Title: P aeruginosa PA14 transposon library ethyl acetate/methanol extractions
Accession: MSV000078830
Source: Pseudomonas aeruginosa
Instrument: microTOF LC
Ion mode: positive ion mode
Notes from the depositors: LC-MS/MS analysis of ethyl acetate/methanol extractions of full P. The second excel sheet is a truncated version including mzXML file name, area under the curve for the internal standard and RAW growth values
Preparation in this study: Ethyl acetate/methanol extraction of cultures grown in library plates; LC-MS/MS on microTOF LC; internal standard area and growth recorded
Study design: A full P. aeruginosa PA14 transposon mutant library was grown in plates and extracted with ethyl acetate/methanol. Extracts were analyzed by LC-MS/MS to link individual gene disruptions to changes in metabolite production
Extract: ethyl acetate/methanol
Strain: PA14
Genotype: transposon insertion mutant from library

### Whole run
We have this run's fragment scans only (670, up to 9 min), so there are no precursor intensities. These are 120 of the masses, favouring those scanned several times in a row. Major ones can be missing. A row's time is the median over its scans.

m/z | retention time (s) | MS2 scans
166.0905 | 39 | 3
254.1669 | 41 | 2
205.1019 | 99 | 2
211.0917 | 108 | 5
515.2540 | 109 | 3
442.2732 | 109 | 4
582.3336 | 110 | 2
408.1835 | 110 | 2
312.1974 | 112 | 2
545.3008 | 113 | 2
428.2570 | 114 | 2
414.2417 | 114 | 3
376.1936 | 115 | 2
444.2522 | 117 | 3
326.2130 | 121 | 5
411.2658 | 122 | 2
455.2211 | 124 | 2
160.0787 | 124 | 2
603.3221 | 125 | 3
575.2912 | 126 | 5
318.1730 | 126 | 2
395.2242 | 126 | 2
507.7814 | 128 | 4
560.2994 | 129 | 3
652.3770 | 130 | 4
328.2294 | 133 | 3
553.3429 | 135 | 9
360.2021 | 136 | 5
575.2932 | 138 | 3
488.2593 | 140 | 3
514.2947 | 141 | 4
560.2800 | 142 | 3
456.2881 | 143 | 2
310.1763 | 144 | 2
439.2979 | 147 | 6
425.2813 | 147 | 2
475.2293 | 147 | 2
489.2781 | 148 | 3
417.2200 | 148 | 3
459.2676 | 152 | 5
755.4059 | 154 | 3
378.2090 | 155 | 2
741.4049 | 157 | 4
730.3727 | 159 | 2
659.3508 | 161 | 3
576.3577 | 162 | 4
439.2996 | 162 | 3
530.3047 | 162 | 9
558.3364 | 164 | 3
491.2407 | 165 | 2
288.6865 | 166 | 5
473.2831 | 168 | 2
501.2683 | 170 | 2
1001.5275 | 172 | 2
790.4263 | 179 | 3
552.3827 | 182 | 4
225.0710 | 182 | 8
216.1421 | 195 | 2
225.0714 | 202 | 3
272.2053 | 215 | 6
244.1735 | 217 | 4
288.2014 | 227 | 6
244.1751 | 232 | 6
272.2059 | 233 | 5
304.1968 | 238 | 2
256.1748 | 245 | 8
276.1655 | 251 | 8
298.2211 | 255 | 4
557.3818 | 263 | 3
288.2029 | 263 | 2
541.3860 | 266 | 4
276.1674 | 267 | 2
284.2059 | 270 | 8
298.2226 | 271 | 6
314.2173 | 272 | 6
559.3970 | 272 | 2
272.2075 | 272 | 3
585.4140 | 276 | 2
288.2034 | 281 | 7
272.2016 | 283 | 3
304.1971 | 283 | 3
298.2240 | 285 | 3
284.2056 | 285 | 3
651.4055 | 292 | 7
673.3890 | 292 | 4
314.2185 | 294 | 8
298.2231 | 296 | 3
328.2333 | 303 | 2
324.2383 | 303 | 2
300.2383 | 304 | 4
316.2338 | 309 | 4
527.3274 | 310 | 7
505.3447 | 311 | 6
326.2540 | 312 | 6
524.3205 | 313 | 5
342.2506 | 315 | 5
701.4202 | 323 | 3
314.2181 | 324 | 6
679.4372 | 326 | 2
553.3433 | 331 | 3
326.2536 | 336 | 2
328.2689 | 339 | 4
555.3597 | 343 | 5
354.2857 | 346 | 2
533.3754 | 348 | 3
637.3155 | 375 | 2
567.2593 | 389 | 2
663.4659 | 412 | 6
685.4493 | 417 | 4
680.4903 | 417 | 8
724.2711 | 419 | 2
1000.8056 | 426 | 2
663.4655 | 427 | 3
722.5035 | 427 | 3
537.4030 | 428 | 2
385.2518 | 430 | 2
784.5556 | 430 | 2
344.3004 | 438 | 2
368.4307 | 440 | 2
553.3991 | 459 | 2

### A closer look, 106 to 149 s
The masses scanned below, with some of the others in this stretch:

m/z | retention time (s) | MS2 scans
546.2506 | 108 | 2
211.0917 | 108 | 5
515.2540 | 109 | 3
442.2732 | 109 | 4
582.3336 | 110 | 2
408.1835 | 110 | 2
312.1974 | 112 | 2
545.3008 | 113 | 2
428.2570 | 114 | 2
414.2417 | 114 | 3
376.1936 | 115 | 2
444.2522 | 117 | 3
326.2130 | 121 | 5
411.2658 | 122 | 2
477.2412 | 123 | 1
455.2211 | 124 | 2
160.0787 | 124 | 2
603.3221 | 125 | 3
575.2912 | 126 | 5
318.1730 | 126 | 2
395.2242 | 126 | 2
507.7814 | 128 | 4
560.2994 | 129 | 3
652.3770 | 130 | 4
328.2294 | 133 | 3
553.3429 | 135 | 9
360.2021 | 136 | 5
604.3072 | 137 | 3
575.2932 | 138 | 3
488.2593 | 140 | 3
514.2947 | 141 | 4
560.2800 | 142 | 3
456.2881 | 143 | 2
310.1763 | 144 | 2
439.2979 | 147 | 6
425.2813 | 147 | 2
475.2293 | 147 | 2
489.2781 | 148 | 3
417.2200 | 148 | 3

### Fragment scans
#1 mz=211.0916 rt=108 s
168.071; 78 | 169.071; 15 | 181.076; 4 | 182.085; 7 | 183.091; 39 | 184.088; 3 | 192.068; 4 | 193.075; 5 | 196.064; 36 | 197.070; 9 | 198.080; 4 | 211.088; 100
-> Best ion formula, uncertain: C10H15N2OS+. This ion alone may not settle the call. (p = 0.54)

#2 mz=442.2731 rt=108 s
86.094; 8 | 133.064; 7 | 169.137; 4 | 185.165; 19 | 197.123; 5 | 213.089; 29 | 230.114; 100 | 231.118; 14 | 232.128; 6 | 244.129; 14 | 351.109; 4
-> Ion C20H36N5O6+, likely [M+H]+ of C20H35N5O6; structure open. (p = 0.83).
Peak assignments: 185.165: C10H21N2O+; 197.123: C5H17N4O4+; 230.114: C9H16N3O4+; 232.128: C9H18N3O4+; 244.129: C10H18N3O4+
Chance of each structure for C20H35N5O6 [M+H]+: CCC(C)C(N)C(=O)NC(C(=O)N1CCCC1C(=O)NC(CC(N)=O)C(=O)O)C(C)C (in silico) (0.06); CC(C)CC(N)C(=O)NC(C(=O)N1CCCC1C(=O)NC(CC(N)=O)C(=O)O)C(C)C (in silico) (0.04); none of these (0.90)

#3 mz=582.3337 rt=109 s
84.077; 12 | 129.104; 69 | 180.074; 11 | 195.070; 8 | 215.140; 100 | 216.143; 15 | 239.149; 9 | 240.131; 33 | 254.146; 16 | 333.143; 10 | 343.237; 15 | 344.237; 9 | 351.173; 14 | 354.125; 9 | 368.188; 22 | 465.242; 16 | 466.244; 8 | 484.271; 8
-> Ion C26H44N7O8+, likely [M+H]+ of C26H43N7O8; structure open. (p = 0.90). Class: Polypeptides.
Peak assignments: 129.104: C6H13N2O+; 215.140: C10H19N2O3+; 254.146: C7H20N5O5+; 354.125: C15H20N3O7+; 368.188: C11H26N7O7+; 465.242: C21H33N6O6+
Chance of each structure for C26H43N7O8 [M+H]+: CC(C)C(NC(=O)C1CCCN1C(=O)C(CCCCN)NC(=O)C(CCC(N)=O)NC(=O)C1CCC(=O)N1)C(=O)O (in silico) (0.17); none of these (0.83)

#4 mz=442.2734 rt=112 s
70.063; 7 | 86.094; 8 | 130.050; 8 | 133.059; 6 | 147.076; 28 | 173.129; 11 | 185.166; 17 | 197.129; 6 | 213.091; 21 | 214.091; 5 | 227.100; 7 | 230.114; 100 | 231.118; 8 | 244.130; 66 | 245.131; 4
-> Ion C20H36N5O6+, likely [M+H]+ of C20H35N5O6; structure open. (p = 0.84).
Peak assignments: 130.050: C5H8NO3+; 147.076: C5H11N2O3+; 173.129: C8H17N2O2+; 185.166: C10H21N2O+; 197.129: C10H17N2O2+; 213.091: C14H13O2+; 230.114: C9H16N3O4+; 244.130: C10H18N3O4+
Chance of each structure for C20H35N5O6 [M+H]+: CCC(C)C(N)C(=O)NC(C(=O)N1CCCC1C(=O)NC(CC(N)=O)C(=O)O)C(C)C (in silico) (0.06); CC(C)CC(N)C(=O)NC(C(=O)N1CCCC1C(=O)NC(CC(N)=O)C(=O)O)C(C)C (in silico) (0.04); none of these (0.90)

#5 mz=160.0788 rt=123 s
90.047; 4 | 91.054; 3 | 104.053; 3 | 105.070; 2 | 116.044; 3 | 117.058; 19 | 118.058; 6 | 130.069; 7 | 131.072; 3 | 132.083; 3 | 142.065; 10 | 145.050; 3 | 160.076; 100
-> Ion C10H10NO+, likely [M+H]+ of C10H9NO; structure open. (p = 0.80).
Peak assignments: 91.054: C7H7+ loss of C3H3NO; 105.070: C8H9+ loss of C2HNO; 142.065: C10H8N+ loss of H2O; 160.076: precursor
Chance of each structure for C10H9NO [M+H]+: 1-methyl-2-quinolinone, Cn1c(=O)ccc2ccccc21 (0.13); 6-methoxyquinoline, COc1ccc2ncccc2c1 (0.07); 1-Methyl-1H-indole-3-carbaldehyde, Cn1cc(C=O)c2ccccc21 (0.04); none of these (0.76)

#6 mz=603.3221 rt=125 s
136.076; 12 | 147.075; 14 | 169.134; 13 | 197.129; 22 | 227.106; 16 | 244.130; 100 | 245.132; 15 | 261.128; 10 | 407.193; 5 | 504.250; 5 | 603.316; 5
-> Likely CC(C)C(N)C(=O)N1CCCC1C(=O)NC(Cc1ccc(O)cc1)C(=O)N1CCCC1C(=O)NC(CCC(N)=O)C(=O)O or a close isomer (C29H42N6O8, [M+H]+). (p = 0.73). Class: Polypeptides. This scan alone may not settle the call.
Peak assignments: 136.076: C8H10NO+; 169.134: C9H17N2O+; 197.129: C10H17N2O2+; 504.250: C24H34N5O7+ loss of C5H9NO; 603.316: precursor

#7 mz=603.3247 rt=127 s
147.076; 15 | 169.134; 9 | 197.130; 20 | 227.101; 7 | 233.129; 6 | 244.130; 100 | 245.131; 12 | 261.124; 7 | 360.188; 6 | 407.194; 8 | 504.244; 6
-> Likely CC(C)C(N)C(=O)N1CCCC1C(=O)NC(Cc1ccc(O)cc1)C(=O)N1CCCC1C(=O)NC(CCC(N)=O)C(=O)O or a close isomer (C29H42N6O8, [M+H]+). (p = 0.78). Class: Polypeptides.
Peak assignments: 147.076: C5H11N2O3+; 169.134: C9H17N2O+; 197.130: C10H17N2O2+; 233.129: C13H17N2O2+; 261.124: C14H17N2O3+; 504.244: C24H34N5O7+ loss of C5H9NO

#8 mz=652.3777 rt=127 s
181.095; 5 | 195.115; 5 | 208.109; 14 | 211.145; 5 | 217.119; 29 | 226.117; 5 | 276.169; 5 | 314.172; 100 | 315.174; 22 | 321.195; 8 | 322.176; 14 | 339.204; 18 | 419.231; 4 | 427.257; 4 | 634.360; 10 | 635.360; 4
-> Ion C30H50N7O9+, likely [M+H]+ of C30H49N7O9; structure open. (p = 0.90). Class: Polypeptides.
Peak assignments: 195.115: C15H15+; 208.109: C10H14N3O2+; 211.145: C11H19N2O2+; 634.360: C30H48N7O8+ loss of H2O
Chance of each structure for C30H49N7O9 [M+H]+: CC(C)CC(NC(=O)C1CCCN1C(=O)C(N)CCC(N)=O)C(=O)N1CCCC1C(=O)N1CCCC1C(=O)NC(C(=O)O)C(C)O (in silico) (0.13); none of these (0.87)

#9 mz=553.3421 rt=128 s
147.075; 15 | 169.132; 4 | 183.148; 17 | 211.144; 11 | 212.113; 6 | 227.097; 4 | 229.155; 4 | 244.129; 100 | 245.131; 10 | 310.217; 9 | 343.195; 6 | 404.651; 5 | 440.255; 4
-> Ion C26H45N6O7+, likely [M+H]+ of C26H44N6O7; structure open. This scan alone may not settle the call. (p = 0.76).
Peak assignments: 211.144: C11H19N2O2+; 227.097: C5H15N4O6+; 229.155: C11H21N2O3+; 244.129: C10H18N3O4+; 310.217: C21H28NO+

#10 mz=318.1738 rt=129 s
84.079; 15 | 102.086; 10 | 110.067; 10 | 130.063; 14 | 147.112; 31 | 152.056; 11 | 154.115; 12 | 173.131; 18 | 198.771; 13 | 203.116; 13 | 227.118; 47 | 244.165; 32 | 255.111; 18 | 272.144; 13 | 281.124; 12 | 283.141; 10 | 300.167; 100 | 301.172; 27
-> Best ion formula, uncertain: C18H24NO4+. This scan alone may not settle the call.

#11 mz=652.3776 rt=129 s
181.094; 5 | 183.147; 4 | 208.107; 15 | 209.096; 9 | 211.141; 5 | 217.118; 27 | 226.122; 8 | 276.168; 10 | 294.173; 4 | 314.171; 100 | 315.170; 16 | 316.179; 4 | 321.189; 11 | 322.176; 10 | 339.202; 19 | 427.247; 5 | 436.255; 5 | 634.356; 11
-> Ion C30H50N7O9+, likely [M+H]+ of C30H49N7O9; structure open. (p = 0.88). Class: Polypeptides.
Peak assignments: 181.094: C4H13N4O4+; 208.107: C10H14N3O2+; 209.096: C15H13O+; 211.141: C6H19N4O4+; 226.122: C15H16NO+; 315.170: C18H23N2O3+; 634.356: C30H48N7O8+ loss of H2O
Chance of each structure for C30H49N7O9 [M+H]+: CC(C)CC(NC(=O)C1CCCN1C(=O)C(N)CCC(N)=O)C(=O)N1CCCC1C(=O)N1CCCC1C(=O)NC(C(=O)O)C(C)O (in silico) (0.13); none of these (0.87)

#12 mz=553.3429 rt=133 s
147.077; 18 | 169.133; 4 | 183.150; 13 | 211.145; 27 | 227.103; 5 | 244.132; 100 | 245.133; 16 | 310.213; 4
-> [M+H]+ of C26H44N6O7; a weak lead is CC(C)CC(N)C(=O)N1CCCC1C(=O)NC(C(=O)N1CCCC1C(=O)NC(CCC(N)=O)C(=O)O)C(C)C or something close to it. (p = 0.54).
Peak assignments: 147.077: C5H11N2O3+; 169.133: C9H17N2O+; 183.150: C10H19N2O+; 211.145: C11H19N2O2+

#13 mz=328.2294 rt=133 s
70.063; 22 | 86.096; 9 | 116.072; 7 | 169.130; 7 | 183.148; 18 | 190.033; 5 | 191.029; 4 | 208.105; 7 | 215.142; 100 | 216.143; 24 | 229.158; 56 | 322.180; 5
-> Best ion formula, uncertain: C21H30NO2+. The call may need more than this one scan. (p = 0.51).
Peak assignments: 86.096: C5H12N+; 116.072: C5H10NO2+; 215.142: C15H19O+; 229.158: C16H21O+ loss of C5H9NO

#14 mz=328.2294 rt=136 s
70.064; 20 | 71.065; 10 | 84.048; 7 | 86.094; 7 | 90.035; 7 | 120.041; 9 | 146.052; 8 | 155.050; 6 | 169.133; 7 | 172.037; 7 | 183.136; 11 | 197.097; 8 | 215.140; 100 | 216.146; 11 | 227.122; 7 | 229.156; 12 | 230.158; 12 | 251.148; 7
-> Best ion formula, uncertain: C21H30NO2+. The call may need more than this one scan. (p = 0.61).
Peak assignments: 70.064: C4H8N+; 90.035: C6H4N+; 155.050: C11H7O+; 172.037: C10H6NO2+; 183.136: C11H19O2+; 197.097: C14H13O+; 215.140: C15H19O+; 229.156: C16H21O+ loss of C5H9NO
Chance of each structure for C21H29NO2 [M+H]+: 1-hydroxy-3-methyl-2-[(E)-undec-2-enyl]quinolin-4-one, CCCCCCCCC=CCc1c(C)c(=O)c2ccccc2n1O (0.06); CCCCCCC=CCCCCc1cc(O)c2ccccc2[n+]1[O-] (in silico) (0.06); none of these (0.88)

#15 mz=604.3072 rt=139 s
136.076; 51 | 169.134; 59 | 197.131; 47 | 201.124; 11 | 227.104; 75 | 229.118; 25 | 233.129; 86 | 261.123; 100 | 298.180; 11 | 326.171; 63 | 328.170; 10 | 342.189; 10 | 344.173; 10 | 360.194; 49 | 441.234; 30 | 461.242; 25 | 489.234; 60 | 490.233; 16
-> Likely beta-casochemotide-1, CC(C)C(NC(=O)C1CCCN1C(=O)C(N)Cc1ccc(O)cc1)C(=O)NC(CCC(=O)O)C(=O)N1CCCC1C(=O)O or a close isomer (C29H41N5O9, [M+H]+). (p = 0.73). Class: Polypeptides.
Peak assignments: 136.076: C8H10NO+; 169.134: C9H17N2O+; 197.131: C15H17+; 201.124: C9H17N2O3+; 229.118: C10H17N2O4+; 233.129: C13H17N2O2+; 261.123: C14H17N2O3+; 489.234: C24H33N4O7+

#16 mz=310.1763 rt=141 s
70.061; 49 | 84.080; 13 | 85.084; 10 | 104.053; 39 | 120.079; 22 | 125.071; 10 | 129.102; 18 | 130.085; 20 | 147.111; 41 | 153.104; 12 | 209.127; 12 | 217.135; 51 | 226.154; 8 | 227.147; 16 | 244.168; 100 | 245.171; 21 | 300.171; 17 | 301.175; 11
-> Best ion formula, uncertain: C15H24N3O4+. The call may need more than this one scan. (p = 0.59).
Peak assignments: 84.080: C5H10N+; 125.071: C6H9N2O+; 129.102: C6H13N2O+; 130.085: C6H12NO2+; 153.104: C8H13N2O+; 209.127: C11H17N2O2+; 217.135: C13H17N2O+ loss of C2H7NO3; 226.154: C11H20N3O2+ loss of C4H4O2; 244.168: C11H22N3O3+ loss of C4H2O
Chance of each structure for C15H23N3O4 [M+H]+: Pro-Pro-Pro, O=C(O)C1CCCN1C(=O)C1CCCN1C(=O)C1CCCN1 (0.35); none of these (0.65)

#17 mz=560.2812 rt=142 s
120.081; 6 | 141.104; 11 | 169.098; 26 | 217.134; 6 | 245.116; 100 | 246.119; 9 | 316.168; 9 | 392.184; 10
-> Likely CC(N)C(=O)N1CCCC1C(=O)NC(Cc1ccccc1)C(=O)N1CCCC1C(=O)NC(CCC(=O)O)C(=O)O or a close isomer (C27H37N5O8, [M+H]+). (p = 0.78). Class: Polypeptides.
Peak assignments: 120.081: C8H10N+; 169.098: C8H13N2O2+; 217.134: C13H17N2O+

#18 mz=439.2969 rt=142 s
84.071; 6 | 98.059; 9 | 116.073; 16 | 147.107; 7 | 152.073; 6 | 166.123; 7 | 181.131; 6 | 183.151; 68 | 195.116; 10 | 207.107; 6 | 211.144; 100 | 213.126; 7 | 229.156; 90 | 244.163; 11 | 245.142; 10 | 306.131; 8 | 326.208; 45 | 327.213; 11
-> Ion C22H39N4O5+, likely [M+H]+ of C22H38N4O5; structure open. This scan alone may not settle the call. (p = 0.82).
Peak assignments: 98.059: C5H8NO+; 166.123: C10H16NO+; 181.131: C5H17N4O3+; 183.151: C10H19N2O+; 195.116: C15H15+; 207.107: C6H15N4O4+; 211.144: C11H19N2O2+; 244.163: C11H22N3O3+
Chance of each structure for C22H38N4O5 [M+H]+: CCC(C)C(N)C(=O)N1CCCC1C(=O)NC(CC(C)C)C(=O)N1CCCC1C(=O)O (in silico) (0.06); CC(C)CC(N)C(=O)N1CCCC1C(=O)NC(CC(C)C)C(=O)N1CCCC1C(=O)O (in silico) (0.05); CCC(C)C(NC(=O)C1CCCN1C(=O)C(N)CC(C)C)C(=O)N1CCCC1C(=O)O (in silico) (0.03); none of these (0.86)

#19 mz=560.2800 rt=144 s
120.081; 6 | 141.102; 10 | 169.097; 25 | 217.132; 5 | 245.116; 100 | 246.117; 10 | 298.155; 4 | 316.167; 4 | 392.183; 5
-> Likely CC(N)C(=O)N1CCCC1C(=O)NC(Cc1ccccc1)C(=O)N1CCCC1C(=O)NC(CCC(=O)O)C(=O)O or a close isomer (C27H37N5O8, [M+H]+). (p = 0.77). Class: Polypeptides.
Peak assignments: 120.081: C8H10N+; 141.102: C7H13N2O+; 169.097: C8H13N2O2+; 298.155: C17H20N3O2+

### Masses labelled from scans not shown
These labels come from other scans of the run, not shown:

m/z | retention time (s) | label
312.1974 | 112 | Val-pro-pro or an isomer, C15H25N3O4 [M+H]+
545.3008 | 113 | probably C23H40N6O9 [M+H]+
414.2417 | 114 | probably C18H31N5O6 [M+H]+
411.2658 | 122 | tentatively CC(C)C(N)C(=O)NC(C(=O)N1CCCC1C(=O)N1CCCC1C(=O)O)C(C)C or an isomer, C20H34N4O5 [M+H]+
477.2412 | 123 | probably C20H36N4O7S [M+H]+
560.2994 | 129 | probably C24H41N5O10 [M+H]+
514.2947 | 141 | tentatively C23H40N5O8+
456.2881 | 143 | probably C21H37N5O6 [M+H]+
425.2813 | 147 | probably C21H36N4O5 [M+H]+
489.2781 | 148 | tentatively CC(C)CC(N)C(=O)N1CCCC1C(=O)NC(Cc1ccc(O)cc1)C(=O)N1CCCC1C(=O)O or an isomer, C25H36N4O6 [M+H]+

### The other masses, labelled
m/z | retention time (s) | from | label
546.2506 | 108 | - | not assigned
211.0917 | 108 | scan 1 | tentatively C10H15N2OS+
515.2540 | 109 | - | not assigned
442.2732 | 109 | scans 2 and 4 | probably C20H35N5O6 [M+H]+
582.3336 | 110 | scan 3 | probably C26H43N7O8 [M+H]+
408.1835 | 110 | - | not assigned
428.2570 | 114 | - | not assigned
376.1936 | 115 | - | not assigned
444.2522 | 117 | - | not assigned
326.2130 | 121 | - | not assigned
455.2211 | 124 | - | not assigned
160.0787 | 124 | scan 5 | probably C10H9NO [M+H]+
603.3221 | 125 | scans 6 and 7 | likely CC(C)C(N)C(=O)N1CCCC1C(=O)NC(Cc1ccc(O)cc1)C(=O)N1CCCC1C(=O)NC(CCC(N)=O)C(=O)O or an isomer, C29H42N6O8 [M+H]+
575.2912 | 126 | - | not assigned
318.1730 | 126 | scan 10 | tentatively C18H24NO4+
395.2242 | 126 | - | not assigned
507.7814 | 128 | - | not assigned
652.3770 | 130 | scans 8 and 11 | probably C30H49N7O9 [M+H]+
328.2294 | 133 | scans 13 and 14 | tentatively C21H30NO2+
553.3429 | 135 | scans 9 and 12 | tentatively CC(C)CC(N)C(=O)N1CCCC1C(=O)NC(C(=O)N1CCCC1C(=O)NC(CCC(N)=O)C(=O)O)C(C)C or an isomer, C26H44N6O7 [M+H]+
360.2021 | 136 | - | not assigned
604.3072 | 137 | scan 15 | likely beta-casochemotide-1 or an isomer, C29H41N5O9 [M+H]+
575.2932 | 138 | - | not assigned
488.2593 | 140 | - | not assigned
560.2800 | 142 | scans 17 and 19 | likely CC(N)C(=O)N1CCCC1C(=O)NC(Cc1ccccc1)C(=O)N1CCCC1C(=O)NC(CCC(=O)O)C(=O)O or an isomer, C27H37N5O8 [M+H]+
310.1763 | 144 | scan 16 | tentatively C15H24N3O4+
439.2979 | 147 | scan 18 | probably C22H38N4O5 [M+H]+
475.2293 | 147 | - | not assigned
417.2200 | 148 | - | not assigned